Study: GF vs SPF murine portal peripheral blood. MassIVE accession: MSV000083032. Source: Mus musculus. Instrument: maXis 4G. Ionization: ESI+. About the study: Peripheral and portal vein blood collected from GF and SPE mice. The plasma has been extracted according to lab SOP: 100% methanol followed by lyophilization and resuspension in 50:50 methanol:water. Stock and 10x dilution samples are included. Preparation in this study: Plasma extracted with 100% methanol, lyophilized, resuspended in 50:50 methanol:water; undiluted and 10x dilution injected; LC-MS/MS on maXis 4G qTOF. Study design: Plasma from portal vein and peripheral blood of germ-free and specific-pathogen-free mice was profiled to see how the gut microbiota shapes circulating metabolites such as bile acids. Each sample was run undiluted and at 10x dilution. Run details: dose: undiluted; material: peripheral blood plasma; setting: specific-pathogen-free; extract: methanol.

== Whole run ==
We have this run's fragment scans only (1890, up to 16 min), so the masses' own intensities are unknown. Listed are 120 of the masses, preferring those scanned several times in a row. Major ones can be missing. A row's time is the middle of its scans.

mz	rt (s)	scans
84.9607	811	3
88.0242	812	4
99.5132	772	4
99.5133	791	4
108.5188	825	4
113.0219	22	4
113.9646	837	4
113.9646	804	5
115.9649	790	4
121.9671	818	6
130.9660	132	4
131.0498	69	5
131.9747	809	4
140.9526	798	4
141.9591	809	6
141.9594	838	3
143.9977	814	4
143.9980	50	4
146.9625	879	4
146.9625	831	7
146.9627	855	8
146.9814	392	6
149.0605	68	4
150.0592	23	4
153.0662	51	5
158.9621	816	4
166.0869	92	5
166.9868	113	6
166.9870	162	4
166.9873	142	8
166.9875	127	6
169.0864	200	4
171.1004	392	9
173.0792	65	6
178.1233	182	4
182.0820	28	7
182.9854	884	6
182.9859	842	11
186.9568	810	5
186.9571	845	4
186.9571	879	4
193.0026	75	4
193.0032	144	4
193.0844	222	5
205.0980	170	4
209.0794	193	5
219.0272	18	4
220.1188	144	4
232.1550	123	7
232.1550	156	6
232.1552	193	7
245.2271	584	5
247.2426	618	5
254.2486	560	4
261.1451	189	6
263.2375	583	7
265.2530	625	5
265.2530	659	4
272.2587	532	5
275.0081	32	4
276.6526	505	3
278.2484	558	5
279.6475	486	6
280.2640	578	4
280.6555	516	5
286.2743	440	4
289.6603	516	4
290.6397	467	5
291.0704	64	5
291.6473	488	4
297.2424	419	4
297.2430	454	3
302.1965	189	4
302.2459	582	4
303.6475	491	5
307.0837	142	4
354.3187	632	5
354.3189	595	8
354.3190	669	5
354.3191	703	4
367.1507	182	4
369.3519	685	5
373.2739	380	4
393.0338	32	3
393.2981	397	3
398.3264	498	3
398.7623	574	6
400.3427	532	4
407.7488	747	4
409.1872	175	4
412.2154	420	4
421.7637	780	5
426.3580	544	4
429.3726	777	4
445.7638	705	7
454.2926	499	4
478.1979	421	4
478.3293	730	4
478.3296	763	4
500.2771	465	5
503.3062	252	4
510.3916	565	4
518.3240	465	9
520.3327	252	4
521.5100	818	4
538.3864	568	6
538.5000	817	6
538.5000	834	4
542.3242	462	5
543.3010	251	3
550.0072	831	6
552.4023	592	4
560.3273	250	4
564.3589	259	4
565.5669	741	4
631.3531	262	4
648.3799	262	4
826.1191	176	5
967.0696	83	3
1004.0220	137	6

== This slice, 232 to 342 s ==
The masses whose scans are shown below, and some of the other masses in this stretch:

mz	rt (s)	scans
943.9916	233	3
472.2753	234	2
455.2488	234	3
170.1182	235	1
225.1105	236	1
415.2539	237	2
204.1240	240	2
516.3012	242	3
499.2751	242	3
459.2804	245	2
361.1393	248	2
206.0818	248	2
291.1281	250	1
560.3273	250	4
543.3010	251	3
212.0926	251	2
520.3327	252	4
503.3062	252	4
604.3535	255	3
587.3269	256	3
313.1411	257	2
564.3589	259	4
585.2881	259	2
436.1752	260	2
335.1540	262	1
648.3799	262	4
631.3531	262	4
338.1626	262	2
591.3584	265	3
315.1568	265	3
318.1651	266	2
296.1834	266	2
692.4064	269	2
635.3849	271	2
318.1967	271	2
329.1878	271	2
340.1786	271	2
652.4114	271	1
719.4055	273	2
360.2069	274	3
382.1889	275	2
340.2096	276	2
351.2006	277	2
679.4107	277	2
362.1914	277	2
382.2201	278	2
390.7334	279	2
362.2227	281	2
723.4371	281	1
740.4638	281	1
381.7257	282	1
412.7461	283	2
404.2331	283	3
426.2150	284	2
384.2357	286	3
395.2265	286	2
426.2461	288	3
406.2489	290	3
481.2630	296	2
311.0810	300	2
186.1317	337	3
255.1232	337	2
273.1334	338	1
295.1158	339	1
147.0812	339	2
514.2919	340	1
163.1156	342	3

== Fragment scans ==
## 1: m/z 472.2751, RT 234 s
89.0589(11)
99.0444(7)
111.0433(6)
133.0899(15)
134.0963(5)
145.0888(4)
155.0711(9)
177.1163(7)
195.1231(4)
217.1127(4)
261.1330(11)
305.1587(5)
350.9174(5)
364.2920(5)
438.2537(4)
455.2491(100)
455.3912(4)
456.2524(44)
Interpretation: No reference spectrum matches. No confident formula. Small ions: 155.0711 C8H11O3+, 99.0444 C5H7O2+.

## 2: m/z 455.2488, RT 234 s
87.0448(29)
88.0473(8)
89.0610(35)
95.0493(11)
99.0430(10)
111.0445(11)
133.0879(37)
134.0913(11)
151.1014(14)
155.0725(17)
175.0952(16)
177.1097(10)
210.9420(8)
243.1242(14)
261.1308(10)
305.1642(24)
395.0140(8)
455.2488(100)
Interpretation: Ion formula probably C20H39O11+.

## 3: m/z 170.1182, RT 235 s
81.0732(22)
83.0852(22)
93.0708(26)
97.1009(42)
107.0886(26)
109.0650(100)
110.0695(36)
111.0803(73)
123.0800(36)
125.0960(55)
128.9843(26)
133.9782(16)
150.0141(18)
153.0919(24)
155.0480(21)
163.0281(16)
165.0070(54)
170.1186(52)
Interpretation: Ion formula probably C9H16NO2+.

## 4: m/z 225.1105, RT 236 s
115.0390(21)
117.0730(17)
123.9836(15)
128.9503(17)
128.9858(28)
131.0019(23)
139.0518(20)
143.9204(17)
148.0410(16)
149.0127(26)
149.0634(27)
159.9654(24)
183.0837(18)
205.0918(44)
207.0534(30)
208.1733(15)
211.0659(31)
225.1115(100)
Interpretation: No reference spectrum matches. No confident formula. Small ions: 115.0390 C5H7O3+.

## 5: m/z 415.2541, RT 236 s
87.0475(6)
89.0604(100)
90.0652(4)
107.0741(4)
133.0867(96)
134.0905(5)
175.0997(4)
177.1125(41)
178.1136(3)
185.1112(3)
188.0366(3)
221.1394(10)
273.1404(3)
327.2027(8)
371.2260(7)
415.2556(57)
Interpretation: [M+H]+ of C18H38O10. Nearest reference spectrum Nonaethylene glycol, OCCOCCOCCOCCOCCOCCOCCOCCOCCO; the fit is partial, so an isomer is as likely.
Peak formulas, by exact mass:
89.0604 = C4H9O2+
133.0867 = C6H13O3+
177.1125 = C8H17O4+
221.1394 = C10H21O5+ (loss of C8H18O5)
327.2027 = C14H31O8+ (loss of C4H8O2)
415.2556 = C18H39O10+ precursor

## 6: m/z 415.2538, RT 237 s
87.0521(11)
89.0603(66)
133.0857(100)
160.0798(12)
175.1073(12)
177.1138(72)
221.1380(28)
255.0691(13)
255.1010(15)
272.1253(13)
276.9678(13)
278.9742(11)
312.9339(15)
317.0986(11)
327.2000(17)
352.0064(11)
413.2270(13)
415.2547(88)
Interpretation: Composition C18H39O10+; not identified further.

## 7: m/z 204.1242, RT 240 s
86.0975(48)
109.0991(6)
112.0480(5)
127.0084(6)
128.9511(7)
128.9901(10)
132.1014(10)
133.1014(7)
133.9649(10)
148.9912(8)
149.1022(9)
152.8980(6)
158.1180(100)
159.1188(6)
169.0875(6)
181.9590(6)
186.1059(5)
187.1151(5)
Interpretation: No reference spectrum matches. No confident formula. Small ions: 133.1014 C10H13+, 86.0975 C5H12N+.

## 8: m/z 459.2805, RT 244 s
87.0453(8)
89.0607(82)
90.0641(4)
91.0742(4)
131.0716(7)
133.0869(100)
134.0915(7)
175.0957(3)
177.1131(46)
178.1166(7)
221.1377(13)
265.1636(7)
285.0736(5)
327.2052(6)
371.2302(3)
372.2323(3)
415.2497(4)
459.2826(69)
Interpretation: [M+H]+, C20H42O11, OCCOCCOCCOCCOCCOCCOCCOCCOCCOCCO, decaethylene glycol [level 2].
Peak formulas, by exact mass:
87.0453 = C4H7O2+
89.0607 = C4H9O2+
131.0716 = C6H11O3+
133.0869 = C6H13O3+
177.1131 = C8H17O4+
371.2302 = C16H35O9+ (loss of C4H8O2)
459.2826 = C20H43O11+ precursor

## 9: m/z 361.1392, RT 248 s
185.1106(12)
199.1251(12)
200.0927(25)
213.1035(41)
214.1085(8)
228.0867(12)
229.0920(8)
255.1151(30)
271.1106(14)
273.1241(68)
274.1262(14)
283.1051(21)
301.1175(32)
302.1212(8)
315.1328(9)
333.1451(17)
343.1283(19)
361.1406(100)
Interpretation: Ion C18H21N2O6+, likely [M+H]+ of C18H20N2O6; structure open. A better scan would help confirm this. (p = 0.90).
Possible structures for C18H20N2O6 [M+H]+ (probability):
CC1=C(CCC(=O)O)C(=Cc2[nH]c(C=O)c(C)c2CCC(=O)O)NC1=O (in silico) 0.08
Cc1c(-c2[nH]c(C=O)c(CCC(=O)O)c2C)[nH]c(C=O)c1CCC(=O)O (in silico) 0.03
Cc1c(C=O)[nH]c(-c2[nH]c(C=O)c(C)c2CCC(=O)O)c1CCC(=O)O (in silico) 0.03
not listed 0.86
Peak formulas, by exact mass:
199.1251 = C13H15N2+ (loss of C5H6O6)
200.0927 = C9H14NO4+ (loss of C9H7NO2)
213.1035 = C13H13N2O+ (loss of C5H8O5)
255.1151 = C15H15N2O2+ (loss of C3H6O4)
273.1241 = C15H17N2O3+ (loss of C3H4O3)
333.1451 = C17H21N2O5+ (loss of CO)
361.1406 = C18H21N2O6+ precursor

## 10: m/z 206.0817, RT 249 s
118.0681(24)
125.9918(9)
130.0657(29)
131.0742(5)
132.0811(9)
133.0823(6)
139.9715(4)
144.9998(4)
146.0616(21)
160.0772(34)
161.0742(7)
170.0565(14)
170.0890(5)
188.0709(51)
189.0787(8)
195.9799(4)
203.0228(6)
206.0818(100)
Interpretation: [M+H]+ of C11H11NO3, probably Indolelactic acid, O=C(O)C(O)Cc1c[nH]c2ccccc12. (p = 0.85). Likely class: Indoles and derivatives. A better scan would help confirm this.
Possible structures for C11H11NO3 [M+H]+ (probability):
Indolelactic acid, O=C(O)C(O)Cc1c[nH]c2ccccc12 0.85
not listed 0.15
Peak formulas, by exact mass:
130.0657 = C9H8N+ indolylmethyl (quinolinium)
132.0811 = C9H10N+ (loss of C2H2O3)
146.0616 = C9H8NO+ (loss of C2H4O2)
160.0772 = C10H10NO+ (loss of CH2O2)
188.0709 = C11H10NO2+ (loss of H2O)
189.0787 = C11H11NO2+•
206.0818 = C11H12NO3+ precursor

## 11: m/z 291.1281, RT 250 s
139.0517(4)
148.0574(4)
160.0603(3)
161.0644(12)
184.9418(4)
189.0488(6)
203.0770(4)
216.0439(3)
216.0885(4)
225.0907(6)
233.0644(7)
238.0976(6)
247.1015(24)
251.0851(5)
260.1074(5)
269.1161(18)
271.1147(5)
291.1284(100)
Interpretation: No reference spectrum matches. No confident formula.

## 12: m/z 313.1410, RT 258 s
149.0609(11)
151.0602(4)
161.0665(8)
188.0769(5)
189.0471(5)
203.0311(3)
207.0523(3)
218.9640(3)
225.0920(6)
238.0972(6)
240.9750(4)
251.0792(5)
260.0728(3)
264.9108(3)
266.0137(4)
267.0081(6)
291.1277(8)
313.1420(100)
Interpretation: Ion formula probably C17H22NaO4+.

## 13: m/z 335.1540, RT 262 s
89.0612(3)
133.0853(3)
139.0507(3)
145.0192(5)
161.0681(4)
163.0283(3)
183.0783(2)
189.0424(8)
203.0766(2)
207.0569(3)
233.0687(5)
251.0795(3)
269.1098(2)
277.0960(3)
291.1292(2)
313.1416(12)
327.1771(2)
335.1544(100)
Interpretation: Reads as metal adduct ion. (p = 0.70)

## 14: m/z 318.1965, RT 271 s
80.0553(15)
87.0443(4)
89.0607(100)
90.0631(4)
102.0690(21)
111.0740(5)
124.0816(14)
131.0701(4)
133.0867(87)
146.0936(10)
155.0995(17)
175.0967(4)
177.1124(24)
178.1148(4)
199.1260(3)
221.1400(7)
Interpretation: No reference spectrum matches. No confident formula. Small ions: 89.0607 C4H9O2+.

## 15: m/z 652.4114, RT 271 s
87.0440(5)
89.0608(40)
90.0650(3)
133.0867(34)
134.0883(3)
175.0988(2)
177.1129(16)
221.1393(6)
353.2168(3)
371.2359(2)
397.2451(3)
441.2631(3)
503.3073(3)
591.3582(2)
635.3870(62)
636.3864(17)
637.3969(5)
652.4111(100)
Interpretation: Precursor ion composition C28H62NO15+; no structure assigned.
Peak formulas, by exact mass:
87.0440 = C4H7O2+
89.0608 = C4H9O2+
133.0867 = C6H13O3+
177.1129 = C8H17O4+
221.1393 = C10H21O5+
503.3073 = C22H47O12+ (loss of C6H15NO3)
635.3870 = C28H59O15+ (loss of NH3)
636.3864 = C27H58NO15+ (loss of CH4)
652.4111 = C28H62NO15+ precursor

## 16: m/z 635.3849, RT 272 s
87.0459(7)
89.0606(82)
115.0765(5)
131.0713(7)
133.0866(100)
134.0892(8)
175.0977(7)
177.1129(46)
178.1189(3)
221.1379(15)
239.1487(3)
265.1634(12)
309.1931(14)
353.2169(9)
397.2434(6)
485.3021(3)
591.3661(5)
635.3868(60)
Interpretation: [M+H]+ of C28H58O15; best candidate, uncertain: HO-PEG14-OH, OCCOCCOCCOCCOCCOCCOCCOCCOCCOCCOCCOCCOCCOCCO. (p = 0.67).
Possible structures for C28H58O15 [M+H]+ (probability):
HO-PEG14-OH, OCCOCCOCCOCCOCCOCCOCCOCCOCCOCCOCCOCCOCCOCCO 0.67
not listed 0.33
Peak formulas, by exact mass:
89.0606 = C4H9O2+
115.0765 = C6H11O2+
131.0713 = C6H11O3+
133.0866 = C6H13O3+
175.0977 = C8H15O4+
177.1129 = C8H17O4+
309.1931 = C14H29O7+
635.3868 = C28H59O15+ precursor

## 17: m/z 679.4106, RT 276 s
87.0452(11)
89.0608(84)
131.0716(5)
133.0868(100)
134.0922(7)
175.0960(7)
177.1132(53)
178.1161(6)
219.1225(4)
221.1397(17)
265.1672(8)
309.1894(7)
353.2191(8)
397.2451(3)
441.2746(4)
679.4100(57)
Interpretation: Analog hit: HO-PEG13-OH | OCCOCCOCCOCCOCCOCCOCCOCCOCCOCCOCCOCCOCCO | [M+H]+ | delta +88.0524 | +C4H8O2. That gives C30H62O16 ([M+H]+). Treat the relationship as a lead only.
Peak formulas, by exact mass:
87.0452 = C4H7O2+
89.0608 = C4H9O2+
131.0716 = C6H11O3+
133.0868 = C6H13O3+
177.1132 = C8H17O4+
221.1397 = C10H21O5+
265.1672 = C12H25O6+
353.2191 = C16H33O8+
679.4100 = C30H63O16+ precursor

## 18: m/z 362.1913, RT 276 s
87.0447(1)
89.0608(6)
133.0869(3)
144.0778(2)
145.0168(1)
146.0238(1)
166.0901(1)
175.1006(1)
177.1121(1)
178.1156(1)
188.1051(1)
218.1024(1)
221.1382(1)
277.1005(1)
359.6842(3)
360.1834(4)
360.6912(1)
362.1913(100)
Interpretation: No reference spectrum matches. No confident formula. Small ions: 144.0778 C5H10N3O2+, 133.0869 C6H13O3+, 89.0608 C4H9O2+, 87.0447 C4H7O2+.

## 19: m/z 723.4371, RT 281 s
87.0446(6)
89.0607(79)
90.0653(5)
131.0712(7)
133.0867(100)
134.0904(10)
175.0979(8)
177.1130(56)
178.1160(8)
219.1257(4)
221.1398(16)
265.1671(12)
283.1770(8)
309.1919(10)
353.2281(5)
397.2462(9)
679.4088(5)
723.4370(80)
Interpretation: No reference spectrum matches. No confident formula. Small ions: 133.0867 C6H13O3+, 131.0712 C6H11O3+, 89.0607 C4H9O2+, 87.0446 C4H7O2+.

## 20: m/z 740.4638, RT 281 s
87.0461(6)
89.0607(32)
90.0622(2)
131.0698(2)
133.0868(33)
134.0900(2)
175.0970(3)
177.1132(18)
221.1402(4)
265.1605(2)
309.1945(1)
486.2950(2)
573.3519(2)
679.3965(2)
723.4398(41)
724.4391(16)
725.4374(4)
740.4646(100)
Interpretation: Composition C32H70NO17+; not identified further. (p = 0.99).
Peak formulas, by exact mass:
89.0607 = C4H9O2+
133.0868 = C6H13O3+
175.0970 = C8H15O4+
177.1132 = C8H17O4+
221.1402 = C10H21O5+
265.1605 = C19H21O+
723.4398 = C32H67O17+ (loss of NH3)
724.4391 = C31H66NO17+ (loss of CH4)
740.4646 = C32H70NO17+ precursor

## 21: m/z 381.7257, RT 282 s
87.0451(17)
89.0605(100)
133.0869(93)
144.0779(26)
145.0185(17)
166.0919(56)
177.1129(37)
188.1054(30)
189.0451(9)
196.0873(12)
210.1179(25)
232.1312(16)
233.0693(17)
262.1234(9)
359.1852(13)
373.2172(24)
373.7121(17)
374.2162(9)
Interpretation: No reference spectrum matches. No confident formula. Small ions: 133.0869 C6H13O3+, 89.0605 C4H9O2+, 87.0451 C4H7O2+.

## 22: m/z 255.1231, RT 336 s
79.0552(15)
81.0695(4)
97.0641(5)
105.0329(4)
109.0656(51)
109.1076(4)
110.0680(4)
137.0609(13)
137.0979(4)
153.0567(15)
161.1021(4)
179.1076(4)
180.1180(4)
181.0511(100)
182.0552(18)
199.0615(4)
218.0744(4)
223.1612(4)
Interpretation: Ion formula probably C13H19O5+. (p = 0.79).
Peak formulas, by exact mass:
79.0552 = C6H7+ (loss of C7H12O5)
81.0695 = C6H9+ (loss of C7H10O5)
109.0656 = C7H9O+ (loss of C6H10O4)
137.0609 = C8H9O2+ (loss of C5H10O3)
179.1076 = C11H15O2+ (loss of C2H4O3)
181.0511 = C9H9O4+ (loss of C4H10O)
199.0615 = C9H11O5+ (loss of C4H8)

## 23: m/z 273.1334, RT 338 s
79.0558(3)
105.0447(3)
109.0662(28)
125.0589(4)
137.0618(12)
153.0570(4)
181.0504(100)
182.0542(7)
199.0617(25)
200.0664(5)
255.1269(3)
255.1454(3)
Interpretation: Ion formula probably C13H21O6+. Another ion of the same compound would help confirm this. Much of the strong signal is not assigned to this ion.

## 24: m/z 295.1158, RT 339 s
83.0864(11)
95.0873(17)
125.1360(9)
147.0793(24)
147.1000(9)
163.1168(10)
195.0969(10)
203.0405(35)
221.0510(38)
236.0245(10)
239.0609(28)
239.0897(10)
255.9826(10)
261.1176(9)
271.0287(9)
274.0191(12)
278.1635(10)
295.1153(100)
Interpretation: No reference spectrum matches. No confident formula. Small ions: 83.0864 C6H11+.

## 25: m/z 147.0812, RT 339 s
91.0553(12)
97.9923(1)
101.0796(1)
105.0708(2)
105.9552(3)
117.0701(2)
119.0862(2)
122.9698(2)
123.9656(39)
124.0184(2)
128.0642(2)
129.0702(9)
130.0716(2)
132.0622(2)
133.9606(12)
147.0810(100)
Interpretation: Ion C10H11O+, likely [M+H]+ of C10H10O; structure open.

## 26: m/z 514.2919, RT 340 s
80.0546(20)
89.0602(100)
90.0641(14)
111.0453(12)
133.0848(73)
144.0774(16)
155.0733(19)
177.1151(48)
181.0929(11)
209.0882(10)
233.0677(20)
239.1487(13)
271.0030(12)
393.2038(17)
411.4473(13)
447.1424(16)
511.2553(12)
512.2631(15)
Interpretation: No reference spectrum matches. No confident formula. Small ions: 144.0774 C5H10N3O2+, 111.0453 C6H7O2+, 89.0602 C4H9O2+.

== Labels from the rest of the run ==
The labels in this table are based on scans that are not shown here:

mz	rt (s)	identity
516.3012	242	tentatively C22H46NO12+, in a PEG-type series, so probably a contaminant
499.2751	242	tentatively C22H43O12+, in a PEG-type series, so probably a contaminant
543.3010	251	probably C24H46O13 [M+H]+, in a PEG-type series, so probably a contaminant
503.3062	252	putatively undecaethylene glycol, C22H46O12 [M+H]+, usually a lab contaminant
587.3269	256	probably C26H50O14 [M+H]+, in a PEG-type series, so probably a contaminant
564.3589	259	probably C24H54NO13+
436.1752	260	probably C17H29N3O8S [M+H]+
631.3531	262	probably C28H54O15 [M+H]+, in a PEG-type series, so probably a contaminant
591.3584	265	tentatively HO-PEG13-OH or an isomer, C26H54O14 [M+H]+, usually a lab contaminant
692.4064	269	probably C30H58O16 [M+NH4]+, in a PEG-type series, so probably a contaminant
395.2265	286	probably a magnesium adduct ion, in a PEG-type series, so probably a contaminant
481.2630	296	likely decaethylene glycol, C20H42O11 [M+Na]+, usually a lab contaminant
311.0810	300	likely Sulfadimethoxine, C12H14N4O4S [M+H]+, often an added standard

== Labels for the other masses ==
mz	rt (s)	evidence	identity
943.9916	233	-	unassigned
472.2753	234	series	probably a PEG-type polymer or detergent, in a series 44.026 Da apart in neutral mass
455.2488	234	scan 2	tentatively C20H39O11+, in a PEG-type series, so probably a contaminant
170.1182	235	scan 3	tentatively C9H16NO2+
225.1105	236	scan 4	unassigned
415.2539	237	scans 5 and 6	tentatively Nonaethylene glycol or an isomer, C18H38O10 [M+H]+, usually a lab contaminant
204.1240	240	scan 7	unassigned
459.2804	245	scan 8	putatively decaethylene glycol, C20H42O11 [M+H]+, usually a lab contaminant
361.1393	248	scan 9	probably C18H20N2O6 [M+H]+
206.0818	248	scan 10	likely Indolelactic acid, C11H11NO3 [M+H]+
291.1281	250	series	probably a PEG-type polymer or detergent, in a series 44.026 Da apart in neutral mass
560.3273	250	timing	probably [M+NH4]+ of the molecule that gives 543.3010 (C24H46O13), in a PEG-type series, so probably a contaminant
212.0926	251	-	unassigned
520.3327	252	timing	probably [M+NH4]+ of the molecule that gives 503.3062 (putatively undecaethylene glycol), usually a lab contaminant
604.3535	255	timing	probably [M+NH4]+ of the molecule that gives 587.3269 (C26H50O14), in a PEG-type series, so probably a contaminant
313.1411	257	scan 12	tentatively C17H22NaO4+, in a PEG-type series, so probably a contaminant
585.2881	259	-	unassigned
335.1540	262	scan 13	probably a metal adduct ion, in a PEG-type series, so probably a contaminant
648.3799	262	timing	probably [M+NH4]+ of the molecule that gives 631.3531 (C28H54O15), in a PEG-type series, so probably a contaminant
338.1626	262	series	probably a PEG-type polymer or detergent, in a series 44.026 Da apart in neutral mass
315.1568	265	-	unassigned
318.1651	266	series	probably a PEG-type polymer or detergent, in a series 44.026 Da apart in neutral mass
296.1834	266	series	probably a PEG-type polymer or detergent, in a series 44.026 Da apart in neutral mass
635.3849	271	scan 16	tentatively HO-PEG14-OH, C28H58O15 [M+H]+, usually a lab contaminant
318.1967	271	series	probably a PEG-type polymer or detergent, in a series 44.026 Da apart in neutral mass
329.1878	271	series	probably a PEG-type polymer or detergent, in a series 44.026 Da apart in neutral mass
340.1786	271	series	probably a PEG-type polymer or detergent, in a series 44.026 Da apart in neutral mass
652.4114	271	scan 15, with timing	probably [M+NH4]+ of the molecule that gives 635.3849 (tentatively HO-PEG14-OH), usually a lab contaminant
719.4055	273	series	probably a PEG-type polymer or detergent, in a series 44.026 Da apart in neutral mass
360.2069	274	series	probably a PEG-type polymer or detergent, in a series 44.026 Da apart in neutral mass
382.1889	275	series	probably a PEG-type polymer or detergent, in a series 44.026 Da apart in neutral mass
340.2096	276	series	probably a PEG-type polymer or detergent, in a series 44.026 Da apart in neutral mass
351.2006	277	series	probably a PEG-type polymer or detergent, in a series 44.026 Da apart in neutral mass
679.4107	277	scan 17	probably C30H62O16 [M+H]+, in a PEG-type series, so probably a contaminant
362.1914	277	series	probably a PEG-type polymer or detergent, in a series 44.026 Da apart in neutral mass
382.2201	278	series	probably a PEG-type polymer or detergent, in a series 44.026 Da apart in neutral mass
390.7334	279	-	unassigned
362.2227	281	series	probably a PEG-type polymer or detergent, in a series 44.026 Da apart in neutral mass
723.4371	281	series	probably a PEG-type polymer or detergent, in a series 44.026 Da apart in neutral mass
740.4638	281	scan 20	C32H70NO17+
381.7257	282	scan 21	unassigned
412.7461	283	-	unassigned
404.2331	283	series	probably a PEG-type polymer or detergent, in a series 44.026 Da apart in neutral mass
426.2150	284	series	probably a PEG-type polymer or detergent, in a series 44.026 Da apart in neutral mass
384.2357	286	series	probably a PEG-type polymer or detergent, in a series 44.026 Da apart in neutral mass
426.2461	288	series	probably a PEG-type polymer or detergent, in a series 44.026 Da apart in neutral mass
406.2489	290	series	probably a PEG-type polymer or detergent, in a series 44.026 Da apart in neutral mass
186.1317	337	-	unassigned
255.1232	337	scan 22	tentatively C13H19O5+
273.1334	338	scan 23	tentatively C13H21O6+ (the spectrum may be mixed)
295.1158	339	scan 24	unassigned
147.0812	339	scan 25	probably C10H10O [M+H]+
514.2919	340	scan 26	unassigned
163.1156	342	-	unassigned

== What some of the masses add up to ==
- At 251 s, 2 masses probably come from one molecule, C24H46O13, in a PEG-type series, so probably a contaminant: 543.3010 [M+H]+ and 560.3273 [M+NH4]+.
- At 252 s, 2 masses probably come from one molecule, putatively undecaethylene glycol (C22H46O12), usually a lab contaminant: 503.3062 [M+H]+ and 520.3327 [M+NH4]+.
- At 256 s, 2 masses probably come from one molecule, C26H50O14, in a PEG-type series, so probably a contaminant: 587.3269 [M+H]+ and 604.3535 [M+NH4]+.
- At 262 s, 2 masses probably come from one molecule, C28H54O15, in a PEG-type series, so probably a contaminant: 631.3531 [M+H]+ and 648.3799 [M+NH4]+.
- At 271 s, 2 masses probably come from one molecule, tentatively HO-PEG14-OH (C28H58O15), usually a lab contaminant: 635.3849 [M+H]+ and 652.4114 [M+NH4]+.